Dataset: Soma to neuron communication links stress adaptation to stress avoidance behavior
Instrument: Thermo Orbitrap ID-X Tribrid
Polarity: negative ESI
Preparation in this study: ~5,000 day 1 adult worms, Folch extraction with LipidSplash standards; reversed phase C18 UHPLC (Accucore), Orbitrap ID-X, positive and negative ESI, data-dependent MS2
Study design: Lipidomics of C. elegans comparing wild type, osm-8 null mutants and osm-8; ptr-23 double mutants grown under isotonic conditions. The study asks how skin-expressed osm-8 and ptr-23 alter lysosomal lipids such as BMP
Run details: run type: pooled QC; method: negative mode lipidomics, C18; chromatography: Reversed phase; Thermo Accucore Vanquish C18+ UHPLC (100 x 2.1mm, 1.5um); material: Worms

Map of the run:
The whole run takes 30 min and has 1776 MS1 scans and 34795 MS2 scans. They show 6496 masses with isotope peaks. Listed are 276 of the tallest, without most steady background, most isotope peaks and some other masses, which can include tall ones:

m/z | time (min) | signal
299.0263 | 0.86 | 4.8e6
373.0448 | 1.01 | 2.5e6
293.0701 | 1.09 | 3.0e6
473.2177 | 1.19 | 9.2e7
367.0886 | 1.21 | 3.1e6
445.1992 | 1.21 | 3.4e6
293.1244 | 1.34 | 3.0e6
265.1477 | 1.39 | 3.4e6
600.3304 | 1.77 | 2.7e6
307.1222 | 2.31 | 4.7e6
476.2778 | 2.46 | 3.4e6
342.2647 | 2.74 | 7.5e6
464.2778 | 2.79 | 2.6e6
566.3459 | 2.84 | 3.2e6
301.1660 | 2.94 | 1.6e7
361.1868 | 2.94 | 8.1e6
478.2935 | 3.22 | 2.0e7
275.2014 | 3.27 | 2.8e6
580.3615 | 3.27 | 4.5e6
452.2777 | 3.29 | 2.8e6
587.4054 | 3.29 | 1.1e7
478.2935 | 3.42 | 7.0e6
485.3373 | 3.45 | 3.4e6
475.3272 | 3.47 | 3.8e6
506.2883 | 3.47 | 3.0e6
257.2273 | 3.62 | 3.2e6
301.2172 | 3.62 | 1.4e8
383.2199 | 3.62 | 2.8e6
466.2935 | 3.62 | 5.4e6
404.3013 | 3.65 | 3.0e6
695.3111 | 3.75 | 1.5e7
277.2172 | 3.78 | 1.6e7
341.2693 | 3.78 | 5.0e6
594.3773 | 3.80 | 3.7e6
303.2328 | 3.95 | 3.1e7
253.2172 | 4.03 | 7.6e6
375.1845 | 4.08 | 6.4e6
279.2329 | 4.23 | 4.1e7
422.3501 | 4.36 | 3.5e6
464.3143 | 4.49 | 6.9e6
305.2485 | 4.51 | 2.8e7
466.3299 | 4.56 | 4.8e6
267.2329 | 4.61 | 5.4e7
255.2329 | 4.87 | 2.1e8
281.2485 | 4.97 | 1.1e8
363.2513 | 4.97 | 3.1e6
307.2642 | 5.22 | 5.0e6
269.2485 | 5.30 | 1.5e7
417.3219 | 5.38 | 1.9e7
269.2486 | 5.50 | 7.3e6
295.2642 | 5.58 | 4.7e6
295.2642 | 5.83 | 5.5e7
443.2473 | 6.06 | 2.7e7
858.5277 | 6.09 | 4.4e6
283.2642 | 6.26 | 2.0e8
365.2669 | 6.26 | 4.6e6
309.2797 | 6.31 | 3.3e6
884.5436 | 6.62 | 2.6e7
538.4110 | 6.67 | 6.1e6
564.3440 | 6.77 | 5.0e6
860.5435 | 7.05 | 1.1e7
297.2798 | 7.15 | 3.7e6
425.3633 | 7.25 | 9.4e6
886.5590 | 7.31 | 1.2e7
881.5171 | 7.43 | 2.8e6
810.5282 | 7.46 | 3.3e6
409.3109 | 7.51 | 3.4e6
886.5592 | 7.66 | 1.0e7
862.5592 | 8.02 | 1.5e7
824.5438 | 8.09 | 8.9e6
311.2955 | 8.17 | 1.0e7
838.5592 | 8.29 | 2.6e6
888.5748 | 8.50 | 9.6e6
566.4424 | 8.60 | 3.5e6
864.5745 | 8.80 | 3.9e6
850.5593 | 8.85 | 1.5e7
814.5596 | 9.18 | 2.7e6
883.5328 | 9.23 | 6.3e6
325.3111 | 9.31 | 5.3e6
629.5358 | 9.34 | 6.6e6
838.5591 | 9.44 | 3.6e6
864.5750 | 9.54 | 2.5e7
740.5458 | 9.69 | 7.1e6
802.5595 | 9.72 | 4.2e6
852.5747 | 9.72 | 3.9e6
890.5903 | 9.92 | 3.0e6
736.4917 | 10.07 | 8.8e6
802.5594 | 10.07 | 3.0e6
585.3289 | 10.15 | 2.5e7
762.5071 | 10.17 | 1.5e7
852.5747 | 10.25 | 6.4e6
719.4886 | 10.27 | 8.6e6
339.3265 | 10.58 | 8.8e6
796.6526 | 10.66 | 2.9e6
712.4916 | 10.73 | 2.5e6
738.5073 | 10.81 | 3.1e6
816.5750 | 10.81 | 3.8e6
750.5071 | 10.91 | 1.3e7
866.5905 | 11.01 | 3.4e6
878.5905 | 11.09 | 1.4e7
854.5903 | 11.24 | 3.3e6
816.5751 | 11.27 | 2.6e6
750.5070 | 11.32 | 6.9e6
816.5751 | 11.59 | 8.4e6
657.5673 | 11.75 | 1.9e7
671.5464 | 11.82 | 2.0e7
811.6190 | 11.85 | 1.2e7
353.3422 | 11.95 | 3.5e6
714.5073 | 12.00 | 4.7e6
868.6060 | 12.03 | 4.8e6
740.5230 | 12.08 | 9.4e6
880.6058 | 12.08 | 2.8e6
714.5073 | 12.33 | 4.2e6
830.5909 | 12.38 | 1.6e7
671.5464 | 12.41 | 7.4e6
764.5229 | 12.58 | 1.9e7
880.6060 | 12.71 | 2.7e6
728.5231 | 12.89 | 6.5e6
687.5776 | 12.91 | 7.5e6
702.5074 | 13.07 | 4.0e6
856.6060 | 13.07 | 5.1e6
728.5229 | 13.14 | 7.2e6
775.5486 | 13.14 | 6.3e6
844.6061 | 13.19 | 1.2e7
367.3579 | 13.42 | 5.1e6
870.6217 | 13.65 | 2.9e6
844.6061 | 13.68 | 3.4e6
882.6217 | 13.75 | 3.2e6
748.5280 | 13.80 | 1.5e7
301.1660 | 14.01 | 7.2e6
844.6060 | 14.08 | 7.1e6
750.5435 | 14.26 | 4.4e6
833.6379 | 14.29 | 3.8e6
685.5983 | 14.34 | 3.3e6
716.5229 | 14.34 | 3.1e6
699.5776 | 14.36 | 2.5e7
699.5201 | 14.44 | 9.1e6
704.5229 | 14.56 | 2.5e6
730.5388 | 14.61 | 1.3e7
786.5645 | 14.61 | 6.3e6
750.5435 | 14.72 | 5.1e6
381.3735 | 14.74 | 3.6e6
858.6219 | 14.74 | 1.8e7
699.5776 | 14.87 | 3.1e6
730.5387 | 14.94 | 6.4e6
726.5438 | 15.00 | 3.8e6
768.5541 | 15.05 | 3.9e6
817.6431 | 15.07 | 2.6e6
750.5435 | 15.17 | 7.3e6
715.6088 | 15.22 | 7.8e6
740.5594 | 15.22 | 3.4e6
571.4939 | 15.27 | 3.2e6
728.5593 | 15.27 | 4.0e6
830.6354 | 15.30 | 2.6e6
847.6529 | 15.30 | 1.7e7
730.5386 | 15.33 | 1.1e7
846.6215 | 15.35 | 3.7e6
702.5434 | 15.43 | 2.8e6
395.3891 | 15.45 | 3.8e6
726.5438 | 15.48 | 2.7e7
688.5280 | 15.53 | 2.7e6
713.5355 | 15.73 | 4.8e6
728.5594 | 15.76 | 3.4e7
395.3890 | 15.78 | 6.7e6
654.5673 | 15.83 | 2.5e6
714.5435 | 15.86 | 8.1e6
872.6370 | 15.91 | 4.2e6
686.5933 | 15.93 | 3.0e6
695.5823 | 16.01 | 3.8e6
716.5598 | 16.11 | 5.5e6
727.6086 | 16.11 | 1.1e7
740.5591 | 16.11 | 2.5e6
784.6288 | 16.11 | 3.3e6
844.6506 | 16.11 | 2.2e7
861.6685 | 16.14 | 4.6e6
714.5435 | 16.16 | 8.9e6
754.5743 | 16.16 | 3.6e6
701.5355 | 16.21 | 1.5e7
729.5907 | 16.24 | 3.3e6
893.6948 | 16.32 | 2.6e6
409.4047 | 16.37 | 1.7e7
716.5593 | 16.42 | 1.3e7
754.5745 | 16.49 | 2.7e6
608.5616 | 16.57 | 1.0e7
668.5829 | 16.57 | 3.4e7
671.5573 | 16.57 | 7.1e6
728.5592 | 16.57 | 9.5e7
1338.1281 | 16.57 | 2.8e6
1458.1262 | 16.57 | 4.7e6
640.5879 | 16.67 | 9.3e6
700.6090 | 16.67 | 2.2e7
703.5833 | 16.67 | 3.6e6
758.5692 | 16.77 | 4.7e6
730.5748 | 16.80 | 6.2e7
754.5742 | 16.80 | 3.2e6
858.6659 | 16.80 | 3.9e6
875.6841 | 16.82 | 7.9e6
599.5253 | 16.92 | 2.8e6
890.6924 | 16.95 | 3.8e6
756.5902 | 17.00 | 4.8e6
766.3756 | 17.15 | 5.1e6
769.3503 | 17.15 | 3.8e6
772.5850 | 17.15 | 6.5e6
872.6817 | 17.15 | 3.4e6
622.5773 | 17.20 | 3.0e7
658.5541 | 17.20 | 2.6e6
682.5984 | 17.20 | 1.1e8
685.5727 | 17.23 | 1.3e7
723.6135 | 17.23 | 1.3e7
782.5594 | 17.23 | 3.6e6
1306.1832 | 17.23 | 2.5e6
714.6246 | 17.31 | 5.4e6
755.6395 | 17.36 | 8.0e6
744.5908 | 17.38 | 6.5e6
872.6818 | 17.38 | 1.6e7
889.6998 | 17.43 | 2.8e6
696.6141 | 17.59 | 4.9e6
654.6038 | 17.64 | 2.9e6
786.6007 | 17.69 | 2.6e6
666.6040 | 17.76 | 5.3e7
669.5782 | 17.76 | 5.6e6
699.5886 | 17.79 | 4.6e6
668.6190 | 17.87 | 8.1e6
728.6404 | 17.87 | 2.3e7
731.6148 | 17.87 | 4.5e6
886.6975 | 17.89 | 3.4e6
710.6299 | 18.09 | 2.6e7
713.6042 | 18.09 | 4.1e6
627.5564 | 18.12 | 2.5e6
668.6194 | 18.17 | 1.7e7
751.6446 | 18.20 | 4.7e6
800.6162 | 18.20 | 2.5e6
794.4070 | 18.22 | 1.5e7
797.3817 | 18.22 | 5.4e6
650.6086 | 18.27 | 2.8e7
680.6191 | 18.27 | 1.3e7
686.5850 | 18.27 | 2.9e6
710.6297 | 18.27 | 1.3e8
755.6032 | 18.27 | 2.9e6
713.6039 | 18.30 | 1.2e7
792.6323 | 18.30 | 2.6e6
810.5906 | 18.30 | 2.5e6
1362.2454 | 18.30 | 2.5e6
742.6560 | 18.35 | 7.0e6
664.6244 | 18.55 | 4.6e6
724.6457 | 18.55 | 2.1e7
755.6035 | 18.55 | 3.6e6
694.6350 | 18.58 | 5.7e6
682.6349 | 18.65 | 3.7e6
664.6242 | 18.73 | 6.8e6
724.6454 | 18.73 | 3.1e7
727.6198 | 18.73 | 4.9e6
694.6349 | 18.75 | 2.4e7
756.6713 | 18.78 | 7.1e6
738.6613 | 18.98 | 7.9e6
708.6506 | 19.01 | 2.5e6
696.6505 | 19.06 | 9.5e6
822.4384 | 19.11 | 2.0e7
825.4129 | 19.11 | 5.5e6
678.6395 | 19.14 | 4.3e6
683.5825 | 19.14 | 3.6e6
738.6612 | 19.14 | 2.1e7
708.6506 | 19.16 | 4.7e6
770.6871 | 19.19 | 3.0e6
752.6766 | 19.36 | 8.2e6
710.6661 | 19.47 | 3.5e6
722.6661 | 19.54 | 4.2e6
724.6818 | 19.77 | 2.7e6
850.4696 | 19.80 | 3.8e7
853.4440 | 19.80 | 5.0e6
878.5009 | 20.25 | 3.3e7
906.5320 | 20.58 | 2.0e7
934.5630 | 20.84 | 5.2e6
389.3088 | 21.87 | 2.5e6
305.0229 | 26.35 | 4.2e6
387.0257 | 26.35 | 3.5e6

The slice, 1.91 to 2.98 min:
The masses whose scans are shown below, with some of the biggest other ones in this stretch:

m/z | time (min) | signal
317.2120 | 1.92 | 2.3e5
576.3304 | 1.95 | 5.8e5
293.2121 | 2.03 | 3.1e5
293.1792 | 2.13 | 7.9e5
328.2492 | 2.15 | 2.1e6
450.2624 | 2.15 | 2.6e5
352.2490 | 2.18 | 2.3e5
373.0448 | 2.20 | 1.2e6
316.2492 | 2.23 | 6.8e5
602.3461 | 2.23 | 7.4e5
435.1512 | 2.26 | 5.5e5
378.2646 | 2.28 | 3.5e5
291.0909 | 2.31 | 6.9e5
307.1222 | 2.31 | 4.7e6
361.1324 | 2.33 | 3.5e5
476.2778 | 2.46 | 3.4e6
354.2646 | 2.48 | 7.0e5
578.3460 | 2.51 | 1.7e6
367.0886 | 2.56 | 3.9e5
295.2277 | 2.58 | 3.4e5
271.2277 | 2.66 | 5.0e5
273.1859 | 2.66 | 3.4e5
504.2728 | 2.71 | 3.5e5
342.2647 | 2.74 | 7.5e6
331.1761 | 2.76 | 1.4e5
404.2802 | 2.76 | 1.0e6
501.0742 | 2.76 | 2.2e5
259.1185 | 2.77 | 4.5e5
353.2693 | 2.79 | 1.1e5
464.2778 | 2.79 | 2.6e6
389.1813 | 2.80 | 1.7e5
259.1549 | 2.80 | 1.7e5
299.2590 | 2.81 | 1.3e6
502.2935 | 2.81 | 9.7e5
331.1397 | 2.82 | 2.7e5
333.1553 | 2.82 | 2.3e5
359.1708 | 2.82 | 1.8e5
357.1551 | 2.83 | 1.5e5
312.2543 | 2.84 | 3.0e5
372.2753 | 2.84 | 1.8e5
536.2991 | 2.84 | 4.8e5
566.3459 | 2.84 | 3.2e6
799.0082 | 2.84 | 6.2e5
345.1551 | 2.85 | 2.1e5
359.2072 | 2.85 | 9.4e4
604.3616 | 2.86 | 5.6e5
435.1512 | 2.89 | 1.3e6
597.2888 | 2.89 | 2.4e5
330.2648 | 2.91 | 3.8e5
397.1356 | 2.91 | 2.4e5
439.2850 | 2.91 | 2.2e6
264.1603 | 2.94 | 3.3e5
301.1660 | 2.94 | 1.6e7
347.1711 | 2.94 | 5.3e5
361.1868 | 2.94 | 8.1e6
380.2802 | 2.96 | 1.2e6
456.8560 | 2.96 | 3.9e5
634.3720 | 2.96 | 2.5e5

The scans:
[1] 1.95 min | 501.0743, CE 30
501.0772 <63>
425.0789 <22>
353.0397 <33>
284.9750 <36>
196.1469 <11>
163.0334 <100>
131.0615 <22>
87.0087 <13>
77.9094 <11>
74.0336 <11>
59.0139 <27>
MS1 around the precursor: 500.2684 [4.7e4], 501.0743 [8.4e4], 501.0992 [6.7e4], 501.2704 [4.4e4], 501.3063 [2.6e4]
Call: No annotation. The spectrum may be mixed.

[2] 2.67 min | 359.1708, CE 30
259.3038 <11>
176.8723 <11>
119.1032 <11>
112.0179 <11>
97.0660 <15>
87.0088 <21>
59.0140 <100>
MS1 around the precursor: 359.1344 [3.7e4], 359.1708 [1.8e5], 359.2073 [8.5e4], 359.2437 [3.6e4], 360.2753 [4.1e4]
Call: The ion is C17H27O8-.
Annotated peaks:
59.0140 = C2H3O2-
87.0088 = C3H3O3-
97.0660 = C6H9O-

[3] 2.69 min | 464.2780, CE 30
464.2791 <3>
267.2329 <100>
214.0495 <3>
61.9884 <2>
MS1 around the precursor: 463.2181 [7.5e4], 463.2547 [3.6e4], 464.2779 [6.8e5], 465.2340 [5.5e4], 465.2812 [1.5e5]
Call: Level 3: LPE 17:1 | C22H44NO7P | [M-H]-.
Annotated peaks:
267.2329 = C17H31O2-
464.2791 = precursor

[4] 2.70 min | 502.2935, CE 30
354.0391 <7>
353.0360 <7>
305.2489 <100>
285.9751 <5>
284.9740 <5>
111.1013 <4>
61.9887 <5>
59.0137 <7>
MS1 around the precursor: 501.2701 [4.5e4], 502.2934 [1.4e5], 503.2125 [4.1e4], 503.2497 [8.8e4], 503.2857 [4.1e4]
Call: Likely formula C25H46NO7P ([M-H]-, ion C25H45NO7P-). Class: Glycerophospholipids.
Annotated peaks:
59.0137 = C2H3O2-
305.2489 = C20H33O2-

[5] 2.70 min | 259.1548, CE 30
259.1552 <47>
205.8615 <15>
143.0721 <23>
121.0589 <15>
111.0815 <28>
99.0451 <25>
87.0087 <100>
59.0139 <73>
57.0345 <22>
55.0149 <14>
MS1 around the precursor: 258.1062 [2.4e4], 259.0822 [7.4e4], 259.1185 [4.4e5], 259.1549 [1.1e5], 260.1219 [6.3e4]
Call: The ion is C13H23O5-.
Annotated peaks:
57.0345 = C3H5O-
59.0139 = C2H3O2-
87.0087 = C3H3O3-
99.0451 = C5H7O2-
111.0815 = C7H11O-
143.0721 = C7H11O3-
259.1552 = precursor

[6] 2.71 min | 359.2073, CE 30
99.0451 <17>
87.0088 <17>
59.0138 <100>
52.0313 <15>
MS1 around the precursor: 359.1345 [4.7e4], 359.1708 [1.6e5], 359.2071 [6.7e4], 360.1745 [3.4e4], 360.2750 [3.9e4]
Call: The ion is C18H31O7-.
Annotated peaks:
59.0138 = C2H3O2-
87.0088 = C3H3O3-
99.0451 = C5H7O2-

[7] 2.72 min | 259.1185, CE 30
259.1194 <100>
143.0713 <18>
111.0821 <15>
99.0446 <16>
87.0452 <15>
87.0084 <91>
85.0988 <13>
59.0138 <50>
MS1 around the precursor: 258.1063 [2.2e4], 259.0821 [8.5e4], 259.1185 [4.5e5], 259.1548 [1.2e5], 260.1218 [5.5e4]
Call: The ion is C12H19O6-.
Annotated peaks:
59.0138 = C2H3O2-
87.0084 = C3H3O3-
87.0452 = C4H7O2-
99.0446 = C5H7O2-
111.0821 = C7H11O-
143.0713 = C7H11O3-
259.1194 = precursor

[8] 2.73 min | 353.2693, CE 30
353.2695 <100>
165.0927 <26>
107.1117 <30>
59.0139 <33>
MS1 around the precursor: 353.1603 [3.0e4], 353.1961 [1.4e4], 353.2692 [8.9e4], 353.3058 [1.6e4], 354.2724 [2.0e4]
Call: The ion is C21H37O4-.
Annotated peaks:
59.0139 = C2H3O2-
165.0927 = C10H13O2-
353.2695 = precursor

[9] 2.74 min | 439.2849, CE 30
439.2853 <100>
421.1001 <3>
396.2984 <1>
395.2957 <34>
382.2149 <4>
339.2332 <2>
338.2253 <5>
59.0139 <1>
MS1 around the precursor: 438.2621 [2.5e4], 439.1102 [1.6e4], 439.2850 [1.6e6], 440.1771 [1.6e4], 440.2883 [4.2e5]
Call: Likely formula C28H40O4 ([M-H]-, ion C28H39O4-).
Annotated peaks:
338.2253 = C23H30O2-•
339.2332 = C23H31O2-
382.2149 = C24H30O4-•
395.2957 = C27H39O2- (loss of CO2)
439.2853 = precursor

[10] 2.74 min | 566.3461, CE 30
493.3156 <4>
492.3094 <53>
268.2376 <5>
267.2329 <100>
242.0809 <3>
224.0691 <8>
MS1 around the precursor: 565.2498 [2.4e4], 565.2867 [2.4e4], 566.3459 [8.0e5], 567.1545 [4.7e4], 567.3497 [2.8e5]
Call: The ion is C27H53NO9P-. Class: Glycerophospholipids.
Annotated peaks:
224.0691 = C7H15NO5P-
267.2329 = C17H31O2-
492.3094 = C24H47NO7P- (loss of C3H6O2)

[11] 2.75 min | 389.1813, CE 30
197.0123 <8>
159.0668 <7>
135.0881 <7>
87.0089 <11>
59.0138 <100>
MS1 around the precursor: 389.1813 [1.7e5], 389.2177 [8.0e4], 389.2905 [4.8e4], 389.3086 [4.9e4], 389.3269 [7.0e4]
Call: The ion is C18H29O9-.
Annotated peaks:
59.0138 = C2H3O2-
87.0089 = C3H3O3-
159.0668 = C7H11O4-

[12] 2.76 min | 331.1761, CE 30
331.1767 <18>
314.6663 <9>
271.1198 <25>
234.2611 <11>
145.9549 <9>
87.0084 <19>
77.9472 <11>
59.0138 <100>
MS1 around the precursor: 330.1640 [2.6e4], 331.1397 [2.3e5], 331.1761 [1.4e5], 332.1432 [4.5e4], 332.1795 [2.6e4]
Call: The ion is C16H27O7-.
Annotated peaks:
59.0138 = C2H3O2-
87.0084 = C3H3O3-
331.1767 = precursor

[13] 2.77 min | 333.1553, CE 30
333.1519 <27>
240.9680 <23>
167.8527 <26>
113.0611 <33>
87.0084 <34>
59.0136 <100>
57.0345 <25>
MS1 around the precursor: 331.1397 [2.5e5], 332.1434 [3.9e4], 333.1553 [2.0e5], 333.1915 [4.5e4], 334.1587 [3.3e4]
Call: Best ion formula, uncertain: C15H25O8-.
Annotated peaks:
57.0345 = C3H5O-
59.0136 = C2H3O2-
87.0084 = C3H3O3-
113.0611 = C6H9O2-
333.1519 = precursor

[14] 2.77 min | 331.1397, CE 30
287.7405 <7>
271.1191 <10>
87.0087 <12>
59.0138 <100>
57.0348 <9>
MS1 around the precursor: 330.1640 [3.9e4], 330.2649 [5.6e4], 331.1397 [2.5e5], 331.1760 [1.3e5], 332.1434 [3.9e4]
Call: The ion is C15H23O8-.
Annotated peaks:
57.0348 = C3H5O-
59.0138 = C2H3O2-
87.0087 = C3H3O3-
271.1191 = C13H19O6- (loss of C2H4O2)

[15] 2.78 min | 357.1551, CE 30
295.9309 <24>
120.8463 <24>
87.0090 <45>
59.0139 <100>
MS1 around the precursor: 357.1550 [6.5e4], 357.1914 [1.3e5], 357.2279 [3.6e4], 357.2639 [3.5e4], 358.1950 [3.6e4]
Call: The ion is C17H25O8-.
Annotated peaks:
59.0139 = C2H3O2-
87.0090 = C3H3O3-

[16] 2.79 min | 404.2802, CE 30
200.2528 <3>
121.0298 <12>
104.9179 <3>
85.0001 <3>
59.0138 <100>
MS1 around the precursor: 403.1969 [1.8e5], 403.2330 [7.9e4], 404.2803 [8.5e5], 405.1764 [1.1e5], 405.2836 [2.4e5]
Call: Likely formula C24H39NO4 ([M-H]-, ion C24H38NO4-).
Annotated peaks:
59.0138 = C2H3O2-
121.0298 = C7H5O2-

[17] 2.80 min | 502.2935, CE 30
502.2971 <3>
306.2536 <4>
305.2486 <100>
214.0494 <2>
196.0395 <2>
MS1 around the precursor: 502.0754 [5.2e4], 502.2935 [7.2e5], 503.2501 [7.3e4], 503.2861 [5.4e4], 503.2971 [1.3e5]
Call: Lipid: LPE 20:3 (C25H46NO7P, [M-H]-). The chain is known only by its carbons and double bonds.
Annotated peaks:
305.2486 = C20H33O2-
502.2971 = precursor

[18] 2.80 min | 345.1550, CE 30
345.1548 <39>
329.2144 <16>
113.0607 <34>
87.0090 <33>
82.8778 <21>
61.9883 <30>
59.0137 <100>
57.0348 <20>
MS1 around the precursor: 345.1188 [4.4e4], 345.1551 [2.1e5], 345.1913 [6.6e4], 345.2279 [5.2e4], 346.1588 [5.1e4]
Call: The ion is C16H25O8-.
Annotated peaks:
57.0348 = C3H5O-
59.0137 = C2H3O2-
87.0090 = C3H3O3-
113.0607 = C6H9O2-
345.1548 = precursor

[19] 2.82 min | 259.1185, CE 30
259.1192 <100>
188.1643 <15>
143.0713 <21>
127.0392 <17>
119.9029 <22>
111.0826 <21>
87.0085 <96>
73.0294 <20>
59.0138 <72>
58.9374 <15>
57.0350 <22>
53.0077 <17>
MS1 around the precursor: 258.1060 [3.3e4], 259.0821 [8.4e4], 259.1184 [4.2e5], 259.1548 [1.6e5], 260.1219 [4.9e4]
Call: The ion is C12H19O6-.
Annotated peaks:
57.0350 = C3H5O-
59.0138 = C2H3O2-
73.0294 = C3H5O2-
87.0085 = C3H3O3-
127.0392 = C6H7O3-
143.0713 = C7H11O3-
259.1192 = precursor

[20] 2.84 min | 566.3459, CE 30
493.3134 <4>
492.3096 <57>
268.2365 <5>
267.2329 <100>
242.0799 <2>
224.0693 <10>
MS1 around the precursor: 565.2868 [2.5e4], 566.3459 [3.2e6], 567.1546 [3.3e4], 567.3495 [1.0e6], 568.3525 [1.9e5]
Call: The ion is C27H53NO9P-. Class: Glycerophospholipids.
Annotated peaks:
224.0693 = C7H15NO5P-
267.2329 = C17H31O2-
492.3096 = C24H47NO7P- (loss of C3H6O2)

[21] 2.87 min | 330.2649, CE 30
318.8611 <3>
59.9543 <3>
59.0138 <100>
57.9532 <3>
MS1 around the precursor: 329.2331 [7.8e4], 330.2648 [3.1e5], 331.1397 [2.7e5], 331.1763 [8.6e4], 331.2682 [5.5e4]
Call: The ion is C18H36NO4-.
Annotated peaks:
59.0138 = C2H3O2-

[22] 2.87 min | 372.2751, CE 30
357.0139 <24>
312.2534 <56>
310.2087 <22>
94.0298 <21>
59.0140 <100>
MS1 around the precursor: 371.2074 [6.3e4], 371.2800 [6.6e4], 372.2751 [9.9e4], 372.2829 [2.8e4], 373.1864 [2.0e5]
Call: The ion is C20H38NO5-.
Annotated peaks:
59.0140 = C2H3O2-
94.0298 = C5H4NO-

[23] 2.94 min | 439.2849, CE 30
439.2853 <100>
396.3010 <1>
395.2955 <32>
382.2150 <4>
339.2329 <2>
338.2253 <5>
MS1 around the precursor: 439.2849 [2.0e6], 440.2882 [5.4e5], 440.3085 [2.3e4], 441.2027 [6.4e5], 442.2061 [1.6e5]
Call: Likely formula C28H40O4 ([M-H]-, ion C28H39O4-).
Annotated peaks:
338.2253 = C23H30O2-•
339.2329 = C23H31O2-
382.2150 = C24H30O4-•
395.2955 = C27H39O2- (loss of CO2)
439.2853 = precursor

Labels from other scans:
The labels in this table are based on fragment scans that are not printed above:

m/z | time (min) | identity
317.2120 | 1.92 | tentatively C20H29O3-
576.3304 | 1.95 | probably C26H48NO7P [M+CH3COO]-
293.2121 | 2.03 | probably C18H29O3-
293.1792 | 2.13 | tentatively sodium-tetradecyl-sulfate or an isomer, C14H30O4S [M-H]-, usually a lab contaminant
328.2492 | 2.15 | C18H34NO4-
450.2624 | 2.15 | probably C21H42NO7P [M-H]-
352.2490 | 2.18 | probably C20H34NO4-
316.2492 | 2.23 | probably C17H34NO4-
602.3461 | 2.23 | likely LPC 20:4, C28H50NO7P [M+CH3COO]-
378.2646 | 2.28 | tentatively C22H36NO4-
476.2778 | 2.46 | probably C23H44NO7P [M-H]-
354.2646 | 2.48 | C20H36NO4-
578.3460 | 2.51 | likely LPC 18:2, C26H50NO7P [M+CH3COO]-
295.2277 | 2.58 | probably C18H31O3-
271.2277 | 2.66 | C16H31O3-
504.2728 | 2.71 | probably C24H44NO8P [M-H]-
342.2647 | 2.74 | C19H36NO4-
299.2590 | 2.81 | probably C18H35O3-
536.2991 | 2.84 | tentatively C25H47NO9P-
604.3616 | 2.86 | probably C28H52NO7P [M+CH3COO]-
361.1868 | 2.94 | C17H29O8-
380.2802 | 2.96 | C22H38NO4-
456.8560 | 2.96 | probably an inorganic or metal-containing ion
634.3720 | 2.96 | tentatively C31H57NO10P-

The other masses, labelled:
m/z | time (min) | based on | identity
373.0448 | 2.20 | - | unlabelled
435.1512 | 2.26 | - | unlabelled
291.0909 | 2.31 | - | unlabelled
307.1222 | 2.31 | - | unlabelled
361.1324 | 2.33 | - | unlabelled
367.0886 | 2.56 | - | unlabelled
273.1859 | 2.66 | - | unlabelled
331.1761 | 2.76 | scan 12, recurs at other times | C16H27O7- (perhaps background, or a peak's tail)
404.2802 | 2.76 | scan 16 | probably C24H39NO4 [M-H]-
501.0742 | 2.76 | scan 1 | unlabelled
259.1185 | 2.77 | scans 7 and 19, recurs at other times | C12H19O6- (perhaps background, or a peak's tail)
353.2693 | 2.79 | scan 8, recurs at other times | C21H37O4- (perhaps background, or a peak's tail)
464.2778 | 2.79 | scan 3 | LPE 17:1, C22H44NO7P [M-H]-
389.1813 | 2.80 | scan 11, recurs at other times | C18H29O9- (perhaps background, or a peak's tail)
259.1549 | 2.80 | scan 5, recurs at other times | C13H23O5- (perhaps background, or a peak's tail)
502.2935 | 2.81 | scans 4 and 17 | LPE 20:3, C25H46NO7P [M-H]-
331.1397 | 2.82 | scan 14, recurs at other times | C15H23O8- (perhaps background, or a peak's tail)
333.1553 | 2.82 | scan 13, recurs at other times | tentatively C15H25O8- (perhaps background, or a peak's tail)
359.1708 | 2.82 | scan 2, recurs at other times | C17H27O8- (perhaps background, or a peak's tail)
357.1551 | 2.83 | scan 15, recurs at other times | C17H25O8- (perhaps background, or a peak's tail)
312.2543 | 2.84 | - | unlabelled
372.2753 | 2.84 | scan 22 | C20H38NO5-
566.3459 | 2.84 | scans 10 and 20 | C27H53NO9P-
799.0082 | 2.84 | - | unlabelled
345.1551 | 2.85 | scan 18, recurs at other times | C16H25O8- (perhaps background, or a peak's tail)
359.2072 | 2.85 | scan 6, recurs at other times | C18H31O7- (perhaps background, or a peak's tail)
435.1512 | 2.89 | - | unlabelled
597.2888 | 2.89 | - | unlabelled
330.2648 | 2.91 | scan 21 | C18H36NO4-
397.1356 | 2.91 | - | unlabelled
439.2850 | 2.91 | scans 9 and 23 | probably C28H40O4 [M-H]-
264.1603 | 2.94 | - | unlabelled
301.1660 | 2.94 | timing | probably [M-H]- of the molecule that gives 361.1868 (C15H26O6)
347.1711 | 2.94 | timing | probably [M+HCOO]- of the molecule that gives 361.1868 (C15H26O6)

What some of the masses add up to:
- At 2.94 min, 3 masses probably come from one molecule, C15H26O6: 361.1868 [M+CH3COO]-, 301.1660 [M-H]- and 347.1711 [M+HCOO]-.